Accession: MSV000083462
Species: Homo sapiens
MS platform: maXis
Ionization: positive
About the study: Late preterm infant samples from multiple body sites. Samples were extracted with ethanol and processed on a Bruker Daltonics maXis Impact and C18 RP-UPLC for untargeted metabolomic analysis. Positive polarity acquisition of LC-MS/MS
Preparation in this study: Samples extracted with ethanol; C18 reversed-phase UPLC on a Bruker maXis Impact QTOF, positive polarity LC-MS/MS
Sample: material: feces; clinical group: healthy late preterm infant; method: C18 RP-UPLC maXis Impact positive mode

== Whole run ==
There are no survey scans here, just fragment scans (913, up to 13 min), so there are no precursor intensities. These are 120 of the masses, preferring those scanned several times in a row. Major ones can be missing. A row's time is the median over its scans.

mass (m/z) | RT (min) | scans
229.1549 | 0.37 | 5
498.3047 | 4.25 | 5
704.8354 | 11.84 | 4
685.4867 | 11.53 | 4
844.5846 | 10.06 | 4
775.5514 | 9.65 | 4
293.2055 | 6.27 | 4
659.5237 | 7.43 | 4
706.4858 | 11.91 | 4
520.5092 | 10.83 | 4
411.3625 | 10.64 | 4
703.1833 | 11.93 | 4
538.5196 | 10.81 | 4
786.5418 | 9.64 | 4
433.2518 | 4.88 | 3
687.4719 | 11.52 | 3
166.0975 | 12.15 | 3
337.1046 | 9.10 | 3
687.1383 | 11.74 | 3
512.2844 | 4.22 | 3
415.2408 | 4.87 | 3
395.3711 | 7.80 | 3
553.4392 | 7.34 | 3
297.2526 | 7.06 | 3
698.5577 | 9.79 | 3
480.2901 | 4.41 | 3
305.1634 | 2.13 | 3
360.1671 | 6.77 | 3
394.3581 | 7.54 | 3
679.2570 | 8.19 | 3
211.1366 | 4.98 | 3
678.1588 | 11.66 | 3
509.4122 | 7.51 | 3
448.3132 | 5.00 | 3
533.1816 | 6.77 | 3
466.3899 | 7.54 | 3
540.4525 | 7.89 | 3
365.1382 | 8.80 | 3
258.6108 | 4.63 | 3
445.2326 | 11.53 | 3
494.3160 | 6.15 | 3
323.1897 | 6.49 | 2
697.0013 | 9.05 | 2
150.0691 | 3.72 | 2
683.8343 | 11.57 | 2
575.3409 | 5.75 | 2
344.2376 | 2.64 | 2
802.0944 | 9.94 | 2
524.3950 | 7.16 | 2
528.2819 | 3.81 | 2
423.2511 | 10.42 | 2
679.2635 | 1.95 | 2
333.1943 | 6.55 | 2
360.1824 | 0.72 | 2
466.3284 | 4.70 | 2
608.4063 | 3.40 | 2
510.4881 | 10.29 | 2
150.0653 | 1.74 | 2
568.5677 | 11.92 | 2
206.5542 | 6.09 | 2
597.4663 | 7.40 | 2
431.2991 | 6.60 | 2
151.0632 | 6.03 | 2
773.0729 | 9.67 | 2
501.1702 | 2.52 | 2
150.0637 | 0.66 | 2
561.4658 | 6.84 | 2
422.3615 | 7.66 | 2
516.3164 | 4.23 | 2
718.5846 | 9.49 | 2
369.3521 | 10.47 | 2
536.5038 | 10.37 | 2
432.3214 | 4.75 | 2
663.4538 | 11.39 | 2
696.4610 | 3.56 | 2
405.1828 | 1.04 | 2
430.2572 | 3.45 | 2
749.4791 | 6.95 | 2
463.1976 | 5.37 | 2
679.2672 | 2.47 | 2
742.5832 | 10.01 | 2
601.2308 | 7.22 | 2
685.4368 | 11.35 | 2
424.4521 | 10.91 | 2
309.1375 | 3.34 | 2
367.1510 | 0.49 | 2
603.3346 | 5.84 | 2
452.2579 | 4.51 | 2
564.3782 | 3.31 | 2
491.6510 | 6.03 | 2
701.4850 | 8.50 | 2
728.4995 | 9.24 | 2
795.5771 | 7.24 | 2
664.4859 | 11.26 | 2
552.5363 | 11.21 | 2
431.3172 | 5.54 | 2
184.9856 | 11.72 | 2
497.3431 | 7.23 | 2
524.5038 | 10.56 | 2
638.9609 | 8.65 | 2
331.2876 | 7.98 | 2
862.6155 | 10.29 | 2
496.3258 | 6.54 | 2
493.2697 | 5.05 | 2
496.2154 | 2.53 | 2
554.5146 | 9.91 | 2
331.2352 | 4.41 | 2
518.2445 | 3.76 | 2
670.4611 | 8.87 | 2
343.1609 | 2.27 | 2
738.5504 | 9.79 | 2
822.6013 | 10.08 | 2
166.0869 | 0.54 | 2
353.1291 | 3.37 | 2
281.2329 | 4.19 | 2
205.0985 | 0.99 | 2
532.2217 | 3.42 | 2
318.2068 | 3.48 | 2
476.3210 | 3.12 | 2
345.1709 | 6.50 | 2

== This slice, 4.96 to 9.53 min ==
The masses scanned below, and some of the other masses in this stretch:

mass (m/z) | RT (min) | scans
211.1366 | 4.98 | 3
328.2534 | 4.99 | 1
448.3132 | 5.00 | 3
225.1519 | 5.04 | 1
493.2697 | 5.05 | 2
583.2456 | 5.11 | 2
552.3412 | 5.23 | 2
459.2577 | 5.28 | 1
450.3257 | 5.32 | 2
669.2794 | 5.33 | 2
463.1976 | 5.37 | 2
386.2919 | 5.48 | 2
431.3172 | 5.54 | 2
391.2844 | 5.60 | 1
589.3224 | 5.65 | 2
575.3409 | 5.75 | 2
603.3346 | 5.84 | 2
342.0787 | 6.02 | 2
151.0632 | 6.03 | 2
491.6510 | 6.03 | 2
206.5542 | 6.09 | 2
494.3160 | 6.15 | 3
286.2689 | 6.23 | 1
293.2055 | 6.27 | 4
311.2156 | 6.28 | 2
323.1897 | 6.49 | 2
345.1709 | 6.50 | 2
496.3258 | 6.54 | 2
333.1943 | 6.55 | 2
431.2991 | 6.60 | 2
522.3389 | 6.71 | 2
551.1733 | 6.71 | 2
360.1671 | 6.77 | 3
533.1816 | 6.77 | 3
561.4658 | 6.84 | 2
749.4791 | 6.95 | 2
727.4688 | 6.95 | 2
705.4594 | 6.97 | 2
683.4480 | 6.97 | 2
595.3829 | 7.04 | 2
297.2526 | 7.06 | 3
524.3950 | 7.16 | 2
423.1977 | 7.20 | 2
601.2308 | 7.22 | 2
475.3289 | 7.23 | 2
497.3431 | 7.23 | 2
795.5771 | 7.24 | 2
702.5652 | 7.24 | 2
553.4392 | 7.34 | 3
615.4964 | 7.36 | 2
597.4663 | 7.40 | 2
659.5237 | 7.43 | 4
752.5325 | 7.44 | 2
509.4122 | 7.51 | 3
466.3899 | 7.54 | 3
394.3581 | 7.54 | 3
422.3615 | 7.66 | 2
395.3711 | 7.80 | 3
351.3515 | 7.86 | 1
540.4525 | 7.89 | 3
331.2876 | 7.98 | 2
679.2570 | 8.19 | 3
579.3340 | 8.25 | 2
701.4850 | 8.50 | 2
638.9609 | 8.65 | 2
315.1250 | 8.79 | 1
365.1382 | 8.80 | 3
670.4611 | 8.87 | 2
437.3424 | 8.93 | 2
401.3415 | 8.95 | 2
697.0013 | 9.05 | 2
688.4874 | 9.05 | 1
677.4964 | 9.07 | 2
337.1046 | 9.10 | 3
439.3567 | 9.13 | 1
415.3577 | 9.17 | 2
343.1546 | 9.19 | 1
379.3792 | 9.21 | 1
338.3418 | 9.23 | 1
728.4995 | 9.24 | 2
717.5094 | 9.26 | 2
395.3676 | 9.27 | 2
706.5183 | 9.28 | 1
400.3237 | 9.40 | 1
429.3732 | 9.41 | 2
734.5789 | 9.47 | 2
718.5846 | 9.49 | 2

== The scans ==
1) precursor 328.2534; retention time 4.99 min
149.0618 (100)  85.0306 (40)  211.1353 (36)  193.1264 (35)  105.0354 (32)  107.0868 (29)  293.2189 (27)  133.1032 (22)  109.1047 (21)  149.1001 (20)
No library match. No confident formula.

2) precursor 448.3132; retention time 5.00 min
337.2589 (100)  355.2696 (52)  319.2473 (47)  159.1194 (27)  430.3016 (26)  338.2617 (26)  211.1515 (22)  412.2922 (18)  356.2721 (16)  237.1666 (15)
Tentative composition C27H43O5+. What was isolated is the M+1 isotope of that ion.

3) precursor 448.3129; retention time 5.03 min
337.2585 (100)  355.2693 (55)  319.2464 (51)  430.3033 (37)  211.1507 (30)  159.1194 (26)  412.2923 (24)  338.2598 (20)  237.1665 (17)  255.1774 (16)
Tentative composition C27H43O5+. What was isolated is the M+1 isotope of that ion.

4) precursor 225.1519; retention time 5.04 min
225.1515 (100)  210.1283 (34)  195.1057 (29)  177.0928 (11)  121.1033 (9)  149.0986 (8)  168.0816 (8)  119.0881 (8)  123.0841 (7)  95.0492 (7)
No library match. No confident formula.

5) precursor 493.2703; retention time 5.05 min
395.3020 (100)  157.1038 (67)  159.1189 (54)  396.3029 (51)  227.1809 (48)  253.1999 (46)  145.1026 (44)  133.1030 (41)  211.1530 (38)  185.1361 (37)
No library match. No confident formula.

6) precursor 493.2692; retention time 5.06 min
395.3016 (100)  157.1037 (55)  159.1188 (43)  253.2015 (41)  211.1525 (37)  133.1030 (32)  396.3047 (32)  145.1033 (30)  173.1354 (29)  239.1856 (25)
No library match. No confident formula.

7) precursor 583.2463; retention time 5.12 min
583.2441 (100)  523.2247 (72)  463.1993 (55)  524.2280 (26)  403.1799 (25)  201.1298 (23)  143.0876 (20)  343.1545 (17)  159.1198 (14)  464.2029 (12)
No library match. No confident formula. Neutral losses: C2H4O2 to 523.2247, C6H12O6 to 403.1799.

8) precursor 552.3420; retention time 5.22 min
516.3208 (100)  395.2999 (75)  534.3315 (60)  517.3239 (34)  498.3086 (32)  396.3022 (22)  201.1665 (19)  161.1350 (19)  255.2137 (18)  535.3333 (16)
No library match. No confident formula. Neutral losses: H2O to 534.3315, 2 H2O to 516.3208, 3 H2O to 498.3086.

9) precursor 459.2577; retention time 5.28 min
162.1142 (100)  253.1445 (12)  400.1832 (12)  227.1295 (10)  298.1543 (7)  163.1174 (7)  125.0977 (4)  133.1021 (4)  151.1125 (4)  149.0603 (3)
The ion is C23H39O9+. A better scan would help confirm this. Much of the strong signal is not assigned to this ion.

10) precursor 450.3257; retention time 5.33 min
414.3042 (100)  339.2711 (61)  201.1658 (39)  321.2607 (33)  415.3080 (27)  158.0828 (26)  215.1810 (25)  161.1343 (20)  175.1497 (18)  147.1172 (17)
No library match. No confident formula. Neutral losses: 2 H2O to 414.3042. Low-mass fragments fit 147.1172 C11H15+.

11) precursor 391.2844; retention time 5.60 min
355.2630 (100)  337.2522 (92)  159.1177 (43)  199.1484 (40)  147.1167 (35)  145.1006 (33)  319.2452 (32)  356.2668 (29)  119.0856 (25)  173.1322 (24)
Likely formula C24H38O4 ([M+H]+, ion C24H39O4+).
Peak assignments: m/z 355.2630 C24H35O2+ (loss of 2 H2O); m/z 337.2522 C24H33O+ (loss of 3 H2O); m/z 199.1484 C15H19+ (loss of C9H20O4); m/z 173.1322 C13H17+; m/z 159.1177 C12H15+; m/z 147.1167 C11H15+; m/z 145.1006 C11H13+; m/z 119.0856 C9H11+
Candidates for C24H38O4 [M+H]+, with the chance of each: 0.06 3beta,6beta-Dihydroxychol-4-en-24-oic Acid, CC(CCC(=O)O)C1CCC2C3CC(O)C4=CC(O)CCC4(C)C3CCC12C; 0.06 3beta,7beta-Dihydroxychol-5-en-24-oic Acid, CC(CCC(=O)O)C1CCC2C3C(O)C=C4CC(O)CCC4(C)C3CCC12C; 0.88 not listed

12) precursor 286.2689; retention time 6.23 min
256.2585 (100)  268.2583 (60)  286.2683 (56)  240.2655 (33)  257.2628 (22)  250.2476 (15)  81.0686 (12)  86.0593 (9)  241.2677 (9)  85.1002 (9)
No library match. No confident formula. Neutral losses: H2O to 268.2583, CH2O to 256.2585, 2 H2O to 250.2476. Low-mass fragments fit 86.0593 C4H8NO+.

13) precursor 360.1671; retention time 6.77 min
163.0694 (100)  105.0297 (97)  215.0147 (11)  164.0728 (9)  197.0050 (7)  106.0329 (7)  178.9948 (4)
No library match. No confident formula.

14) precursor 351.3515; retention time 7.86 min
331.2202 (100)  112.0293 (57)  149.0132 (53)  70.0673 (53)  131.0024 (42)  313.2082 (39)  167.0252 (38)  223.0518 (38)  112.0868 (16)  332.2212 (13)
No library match. No confident formula. Low-mass fragments fit 112.0868 C5H10N3+.

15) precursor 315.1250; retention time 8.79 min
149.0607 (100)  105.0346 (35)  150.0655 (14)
Tentatively Diethylene glycol dibenzoate, O=C(OCCOCCOC(=O)c1ccccc1)c1ccccc1 (C18H18O5, [M+H]+). A better scan would help confirm this.
Peak assignments: m/z 149.0607 C9H9O2+ (loss of C9H10O3)
Candidates for C18H18O5 [M+H]+, with the chance of each: 0.62 Diethylene glycol dibenzoate, O=C(OCCOCCOC(=O)c1ccccc1)c1ccccc1; 0.38 not listed

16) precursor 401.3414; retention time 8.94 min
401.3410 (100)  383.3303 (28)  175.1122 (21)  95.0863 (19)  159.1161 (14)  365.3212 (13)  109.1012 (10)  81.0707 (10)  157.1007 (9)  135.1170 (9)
Likely formula C27H44O2 ([M+H]+, ion C27H45O2+). Class: Steroids and steroid derivatives.
Peak assignments: m/z 401.3410 precursor; m/z 383.3303 C27H43O+ (loss of H2O); m/z 365.3212 C27H41+ (loss of 2 H2O); m/z 175.1122 C12H15O+; m/z 159.1161 C12H15+; m/z 157.1007 C12H13+; m/z 135.1170 C10H15+; m/z 109.1012 C8H13+; m/z 95.0863 C7H11+; m/z 81.0707 C6H9+

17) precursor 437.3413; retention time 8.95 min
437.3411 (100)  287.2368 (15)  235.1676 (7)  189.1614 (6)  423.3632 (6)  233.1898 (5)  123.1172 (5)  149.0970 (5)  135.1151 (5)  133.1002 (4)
Likely formula C30H44O2 ([M+H]+, ion C30H45O2+). A better scan would help confirm this.
Peak assignments: m/z 437.3411 precursor; m/z 287.2368 C20H31O+ (loss of C10H14O); m/z 233.1898 C16H25O+; m/z 149.0970 C10H13O+; m/z 123.1172 C9H15+
Candidates for C30H44O2 [M+H]+, with the chance of each: 0.10 CC1CCC2(C)CCC3(C)C(=CC(=O)C4C5(C)C=CC(=O)C(C)(C)C5CCC43C)C2C1C (in silico); 0.09 CC1(C)CCC2(C)CCC3(C)C(=CC(=O)C4C5(C)C=CC(=O)C(C)(C)C5CCC43C)C2C1 (in silico); 0.81 not listed

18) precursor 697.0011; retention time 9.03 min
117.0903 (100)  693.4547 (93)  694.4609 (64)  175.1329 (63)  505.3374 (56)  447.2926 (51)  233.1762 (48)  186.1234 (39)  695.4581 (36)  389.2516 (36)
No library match. No confident formula.

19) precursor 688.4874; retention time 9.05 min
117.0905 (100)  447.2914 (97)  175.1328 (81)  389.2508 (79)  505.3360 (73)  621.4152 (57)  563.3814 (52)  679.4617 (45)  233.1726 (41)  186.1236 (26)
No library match. No confident formula.

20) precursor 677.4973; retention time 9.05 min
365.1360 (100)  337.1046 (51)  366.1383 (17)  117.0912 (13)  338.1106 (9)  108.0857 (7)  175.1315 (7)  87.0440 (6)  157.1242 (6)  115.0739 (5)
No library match. No confident formula. Low-mass fragments fit 117.0912 C6H13O2+, 87.0440 C4H7O2+.

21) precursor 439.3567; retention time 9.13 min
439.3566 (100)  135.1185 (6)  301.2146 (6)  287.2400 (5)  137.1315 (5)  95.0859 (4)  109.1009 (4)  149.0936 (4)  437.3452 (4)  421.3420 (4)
Likely formula C30H46O2 ([M+H]+, ion C30H47O2+). Class: Prenol lipids.
Peak assignments: m/z 439.3566 precursor; m/z 301.2146 C20H29O2+ (loss of C10H18); m/z 137.1315 C10H17+; m/z 109.1009 C8H13+; m/z 95.0859 C7H11+
Candidates for C30H46O2 [M+H]+, with the chance of each: 0.07 Olean-12-ene-3,11-dione, CC1(C)CCC2(C)CCC3(C)C(=CC(=O)C4C5(C)CCC(=O)C(C)(C)C5CCC43C)C2C1; 0.03 CC1CCC2(C)CCC3(C)C(=CC(=O)C4C5(C)CCC(=O)C(C)(C)C5CCC43C)C2C1C; 0.90 not listed

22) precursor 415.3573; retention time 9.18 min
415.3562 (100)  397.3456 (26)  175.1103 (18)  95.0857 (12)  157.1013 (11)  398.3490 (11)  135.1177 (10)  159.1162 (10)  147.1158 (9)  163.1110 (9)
Likely formula C28H46O2 ([M+H]+, ion C28H47O2+).
Peak assignments: m/z 415.3562 precursor; m/z 397.3456 C28H45O+ (loss of H2O); m/z 163.1110 C11H15O+; m/z 159.1162 C12H15+; m/z 157.1013 C12H13+; m/z 135.1177 C10H15+; m/z 95.0857 C7H11+
Candidates for C28H46O2 [M+H]+, with the chance of each: 0.12 7-Ketocampesterol, CC(C)C(C)CCC(C)C1CCC2C3C(=O)C=C4CC(O)CCC4(C)C3CCC12C; 0.10 CC(C)C(C)CCC(C)C1CCC2C3C(C=O)=C4CC(O)CCC4(C)C3CCC12C; 0.04 5a-Campestan-3,6-dion, CC(C)C(C)CCC(C)C1CCC2C3CC(=O)C4CC(=O)CCC4(C)C3CCC12C; 0.04 CCC(CCCC1CCC2C3C(=O)C=C4CC(O)CCC4(C)C3CCC12C)C(C)C; 0.03 CC(CCCC(C)(C)C)C1CCC2C3C(=O)C=C4CC(O)CCC4(C)C3CCC12C; 0.67 not listed

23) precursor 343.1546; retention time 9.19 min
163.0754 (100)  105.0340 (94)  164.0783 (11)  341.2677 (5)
Tentatively Di(propylene glycol) dibenzoate, CC(COCC(C)OC(=O)c1ccccc1)OC(=O)c1ccccc1 (C20H22O5, [M+H]+).
Peak assignments: m/z 163.0754 C10H11O2+ (loss of C10H12O3); m/z 105.0340 C7H5O+
Candidates for C20H22O5 [M+H]+, with the chance of each: 0.61 Di(propylene glycol) dibenzoate, CC(COCC(C)OC(=O)c1ccccc1)OC(=O)c1ccccc1; 0.11 2-(2-benzoyloxypropoxy)propyl benzoate, CC(COC(=O)c1ccccc1)OCC(C)OC(=O)c1ccccc1; 0.10 3-(3-benzoyloxypropoxy)propyl benzoate, O=C(OCCCOCCCOC(=O)c1ccccc1)c1ccccc1; 0.09 2-(1-benzoyloxypropan-2-yloxy)propyl benzoate, CC(COC(=O)c1ccccc1)OC(C)COC(=O)c1ccccc1; 0.09 not listed

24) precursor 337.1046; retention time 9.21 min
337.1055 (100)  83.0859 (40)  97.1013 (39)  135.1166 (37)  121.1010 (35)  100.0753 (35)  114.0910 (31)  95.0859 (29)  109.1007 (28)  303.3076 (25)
Tentative composition C18H18NaO5+. A better scan would help confirm this.

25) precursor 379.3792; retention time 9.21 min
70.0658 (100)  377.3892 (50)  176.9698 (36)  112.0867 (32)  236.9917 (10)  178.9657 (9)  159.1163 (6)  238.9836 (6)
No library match. No confident formula. Low-mass fragments fit 159.1163 C12H15+, 112.0867 C5H10N3+, 70.0658 C4H8N+. Commonly read as 70.0658 (proline immonium), though other structures fit.

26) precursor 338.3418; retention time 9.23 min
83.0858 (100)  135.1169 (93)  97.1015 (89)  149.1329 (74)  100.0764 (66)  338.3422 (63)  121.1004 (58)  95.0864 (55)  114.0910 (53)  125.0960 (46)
Likely formula C22H43NO ([M+H]+, ion C22H44NO+).
Peak assignments: m/z 338.3422 precursor; m/z 149.1329 C11H17+; m/z 135.1169 C10H15+; m/z 125.0960 C8H13O+; m/z 121.1004 C9H13+; m/z 114.0910 C6H12NO+; m/z 100.0764 C5H10NO+; m/z 97.1015 C7H13+; m/z 95.0864 C7H11+; m/z 83.0858 C6H11+

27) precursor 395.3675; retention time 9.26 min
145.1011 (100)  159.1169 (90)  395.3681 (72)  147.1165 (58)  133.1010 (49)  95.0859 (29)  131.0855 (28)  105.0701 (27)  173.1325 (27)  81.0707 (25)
Tentative composition C29H47+.
Peak assignments: m/z 395.3681 precursor; m/z 173.1325 C13H17+; m/z 159.1169 C12H15+; m/z 147.1165 C11H15+; m/z 145.1011 C11H13+; m/z 133.1010 C10H13+; m/z 131.0855 C10H11+; m/z 105.0701 C8H9+; m/z 95.0859 C7H11+; m/z 81.0707 C6H9+
Candidates, with the chance of each: 0.19 Ikshusterol, CCC(CCC(C)C1CCC2C3C(O)C=C4CC(O)CCC4(C)C3CCC12C)C(C)C as [M+H-2H2O]+; 0.04 Stigmast-4-ene-3,6-diol, CCC(CCC(C)C1CCC2C3CC(O)C4=CC(O)CCC4(C)C3CCC12C)C(C)C as [M+H-2H2O]+; 0.04 CCC(CCC(C)C1CCC2C3C=CC4=CC=CCC4(C)C3CCC12C)C(C)C as [M+H]+; 0.73 not listed

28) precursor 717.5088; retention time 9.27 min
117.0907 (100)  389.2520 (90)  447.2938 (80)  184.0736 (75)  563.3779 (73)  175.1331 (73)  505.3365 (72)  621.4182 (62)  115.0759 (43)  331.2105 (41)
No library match. No confident formula. Low-mass fragments fit 115.0759 C6H11O2+.

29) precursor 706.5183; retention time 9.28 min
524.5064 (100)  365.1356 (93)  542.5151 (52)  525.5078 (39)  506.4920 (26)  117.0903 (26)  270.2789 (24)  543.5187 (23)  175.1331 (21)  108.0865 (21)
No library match. No confident formula.

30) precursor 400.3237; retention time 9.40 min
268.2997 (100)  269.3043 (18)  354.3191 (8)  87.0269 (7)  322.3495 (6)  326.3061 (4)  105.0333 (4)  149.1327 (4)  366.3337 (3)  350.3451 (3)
Likely formula C23H45NO2S ([M+H]+, ion C23H46NO2S+). A better scan would help confirm this.
Peak assignments: m/z 354.3191 C22H44NS+ (loss of CH2O2); m/z 268.2997 C18H38N+ (loss of C5H8O2S); m/z 87.0269 C4H7S+

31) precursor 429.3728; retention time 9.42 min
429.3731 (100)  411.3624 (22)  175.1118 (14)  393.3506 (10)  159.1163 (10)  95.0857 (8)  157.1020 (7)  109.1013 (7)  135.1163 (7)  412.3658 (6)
Tentatively CCC(CCC(C)C1CCC2C3C(=O)C=C4CC(O)CCC4(C)C3CCC12C)C(C)C or a related isomer (C29H48O2, [M+H]+).
Peak assignments: m/z 429.3731 precursor; m/z 411.3624 C29H47O+ (loss of H2O); m/z 393.3506 C29H45+ (loss of 2 H2O); m/z 175.1118 C12H15O+; m/z 159.1163 C12H15+; m/z 157.1020 C12H13+; m/z 135.1163 C10H15+; m/z 109.1013 C8H13+; m/z 95.0857 C7H11+
Candidates for C29H48O2 [M+H]+, with the chance of each: 0.24 CCC(CCC(C)C1CCC2C3C(=O)C=C4CC(O)CCC4(C)C3CCC12C)C(C)C; 0.10 6alpha-hydroxystigmast-4-en-3-one, CCC(CCC(C)C1CCC2C3CC(O)C4=CC(=O)CCC4(C)C3CCC12C)C(C)C; 0.05 CCC(CCC(C)C1CCC2C3C(C=O)=C4CC(O)CCC4(C)C3CCC12C)C(C)C; 0.61 not listed

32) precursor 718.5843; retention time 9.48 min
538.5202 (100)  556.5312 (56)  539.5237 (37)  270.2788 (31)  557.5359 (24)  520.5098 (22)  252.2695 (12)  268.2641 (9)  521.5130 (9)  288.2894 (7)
Likely formula C40H79NO9 ([M+H]+, ion C40H80NO9+).
Peak assignments: m/z 556.5312 C34H70NO4+ (loss of C6H10O5); m/z 538.5202 C34H68NO3+ (loss of C6H12O6); m/z 520.5098 C34H66NO2+ (loss of C6H14O7); m/z 288.2894 C17H38NO2+; m/z 270.2788 C17H36NO+; m/z 268.2641 C17H34NO+; m/z 252.2695 C17H34N+

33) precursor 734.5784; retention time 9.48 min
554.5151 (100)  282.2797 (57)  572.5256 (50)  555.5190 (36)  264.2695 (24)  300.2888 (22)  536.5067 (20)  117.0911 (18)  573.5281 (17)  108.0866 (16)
Likely formula C40H79NO10 ([M+H]+, ion C40H80NO10+). Class: Sphingolipids.
Peak assignments: m/z 572.5256 C34H70NO5+ (loss of C6H10O5); m/z 554.5151 C34H68NO4+ (loss of C6H12O6); m/z 536.5067 C34H66NO3+ (loss of C6H14O7); m/z 300.2888 C18H38NO2+; m/z 282.2797 C18H36NO+; m/z 264.2695 C18H34N+; m/z 117.0911 C6H13O2+

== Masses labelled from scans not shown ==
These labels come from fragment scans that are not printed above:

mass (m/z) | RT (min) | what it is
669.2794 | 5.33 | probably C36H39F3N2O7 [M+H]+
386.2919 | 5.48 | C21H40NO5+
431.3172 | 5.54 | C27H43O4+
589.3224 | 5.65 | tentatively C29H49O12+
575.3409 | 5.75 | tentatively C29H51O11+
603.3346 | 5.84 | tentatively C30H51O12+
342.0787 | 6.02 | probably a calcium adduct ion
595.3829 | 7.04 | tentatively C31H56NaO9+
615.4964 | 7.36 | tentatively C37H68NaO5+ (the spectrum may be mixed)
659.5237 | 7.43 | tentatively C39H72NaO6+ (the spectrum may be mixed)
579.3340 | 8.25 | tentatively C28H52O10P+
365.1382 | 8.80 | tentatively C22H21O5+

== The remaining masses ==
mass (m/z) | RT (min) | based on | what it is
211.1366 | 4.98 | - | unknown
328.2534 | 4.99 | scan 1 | unknown
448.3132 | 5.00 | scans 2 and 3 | perhaps an isotope peak of C27H43O5+
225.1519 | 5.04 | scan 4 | unknown
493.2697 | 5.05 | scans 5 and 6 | unknown
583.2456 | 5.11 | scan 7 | unknown
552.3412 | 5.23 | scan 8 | unknown
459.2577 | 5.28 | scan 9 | probably C23H39O9+ (the spectrum may be mixed)
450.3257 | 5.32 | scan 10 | unknown
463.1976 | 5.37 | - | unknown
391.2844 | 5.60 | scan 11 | probably C24H38O4 [M+H]+
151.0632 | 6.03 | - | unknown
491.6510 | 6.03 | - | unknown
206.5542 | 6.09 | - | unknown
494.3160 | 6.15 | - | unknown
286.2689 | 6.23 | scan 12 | unknown
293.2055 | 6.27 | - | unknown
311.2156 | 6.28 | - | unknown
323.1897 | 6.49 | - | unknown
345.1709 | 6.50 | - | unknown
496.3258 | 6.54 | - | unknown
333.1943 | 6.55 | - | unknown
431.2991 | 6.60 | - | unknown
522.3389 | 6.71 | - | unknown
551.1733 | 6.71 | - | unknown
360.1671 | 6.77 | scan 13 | unknown
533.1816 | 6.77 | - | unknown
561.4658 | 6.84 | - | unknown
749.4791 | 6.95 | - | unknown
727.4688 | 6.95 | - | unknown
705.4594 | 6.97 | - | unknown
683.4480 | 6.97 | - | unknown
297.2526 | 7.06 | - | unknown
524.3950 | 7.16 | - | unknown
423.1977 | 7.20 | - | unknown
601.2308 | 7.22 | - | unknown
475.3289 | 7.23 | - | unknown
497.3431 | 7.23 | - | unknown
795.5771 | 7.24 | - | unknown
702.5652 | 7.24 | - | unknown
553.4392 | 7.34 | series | probably an ethoxylated polymer, in a series 44.026 Da apart in neutral mass
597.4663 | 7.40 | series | probably an ethoxylated polymer, in a series 44.026 Da apart in neutral mass
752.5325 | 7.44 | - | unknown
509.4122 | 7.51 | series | probably an ethoxylated polymer, in a series 44.026 Da apart in neutral mass
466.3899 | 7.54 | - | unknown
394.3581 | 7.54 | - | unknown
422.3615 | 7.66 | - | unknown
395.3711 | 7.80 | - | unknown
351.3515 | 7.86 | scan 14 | unknown
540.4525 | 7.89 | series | probably an ethoxylated polymer, in a series 44.026 Da apart in neutral mass
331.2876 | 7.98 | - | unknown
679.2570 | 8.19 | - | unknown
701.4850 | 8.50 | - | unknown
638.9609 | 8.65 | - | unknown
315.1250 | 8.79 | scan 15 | tentatively Diethylene glycol dibenzoate, C18H18O5 [M+H]+, usually a lab contaminant
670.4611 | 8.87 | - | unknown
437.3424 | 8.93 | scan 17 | probably C30H44O2 [M+H]+
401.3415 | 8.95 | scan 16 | probably C27H44O2 [M+H]+
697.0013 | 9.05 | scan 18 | unknown
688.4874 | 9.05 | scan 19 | unknown
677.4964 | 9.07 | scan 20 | unknown
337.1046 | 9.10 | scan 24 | tentatively C18H18NaO5+
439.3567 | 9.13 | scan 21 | probably C30H46O2 [M+H]+
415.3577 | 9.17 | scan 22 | probably C28H46O2 [M+H]+
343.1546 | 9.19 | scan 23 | tentatively Di(propylene glycol) dibenzoate, C20H22O5 [M+H]+, usually a lab contaminant
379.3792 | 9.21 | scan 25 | unknown
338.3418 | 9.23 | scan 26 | probably C22H43NO [M+H]+
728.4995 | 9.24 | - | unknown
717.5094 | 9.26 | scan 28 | unknown
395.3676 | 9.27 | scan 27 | tentatively C29H47+
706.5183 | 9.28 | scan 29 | unknown
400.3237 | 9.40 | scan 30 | probably C23H45NO2S [M+H]+
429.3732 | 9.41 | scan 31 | tentatively CCC(CCC(C)C1CCC2C3C(=O)C=C4CC(O)CCC4(C)C3CCC12C)C(C)C or an isomer, C29H48O2 [M+H]+
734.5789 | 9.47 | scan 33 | probably C40H79NO10 [M+H]+
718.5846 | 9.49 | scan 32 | probably C40H79NO9 [M+H]+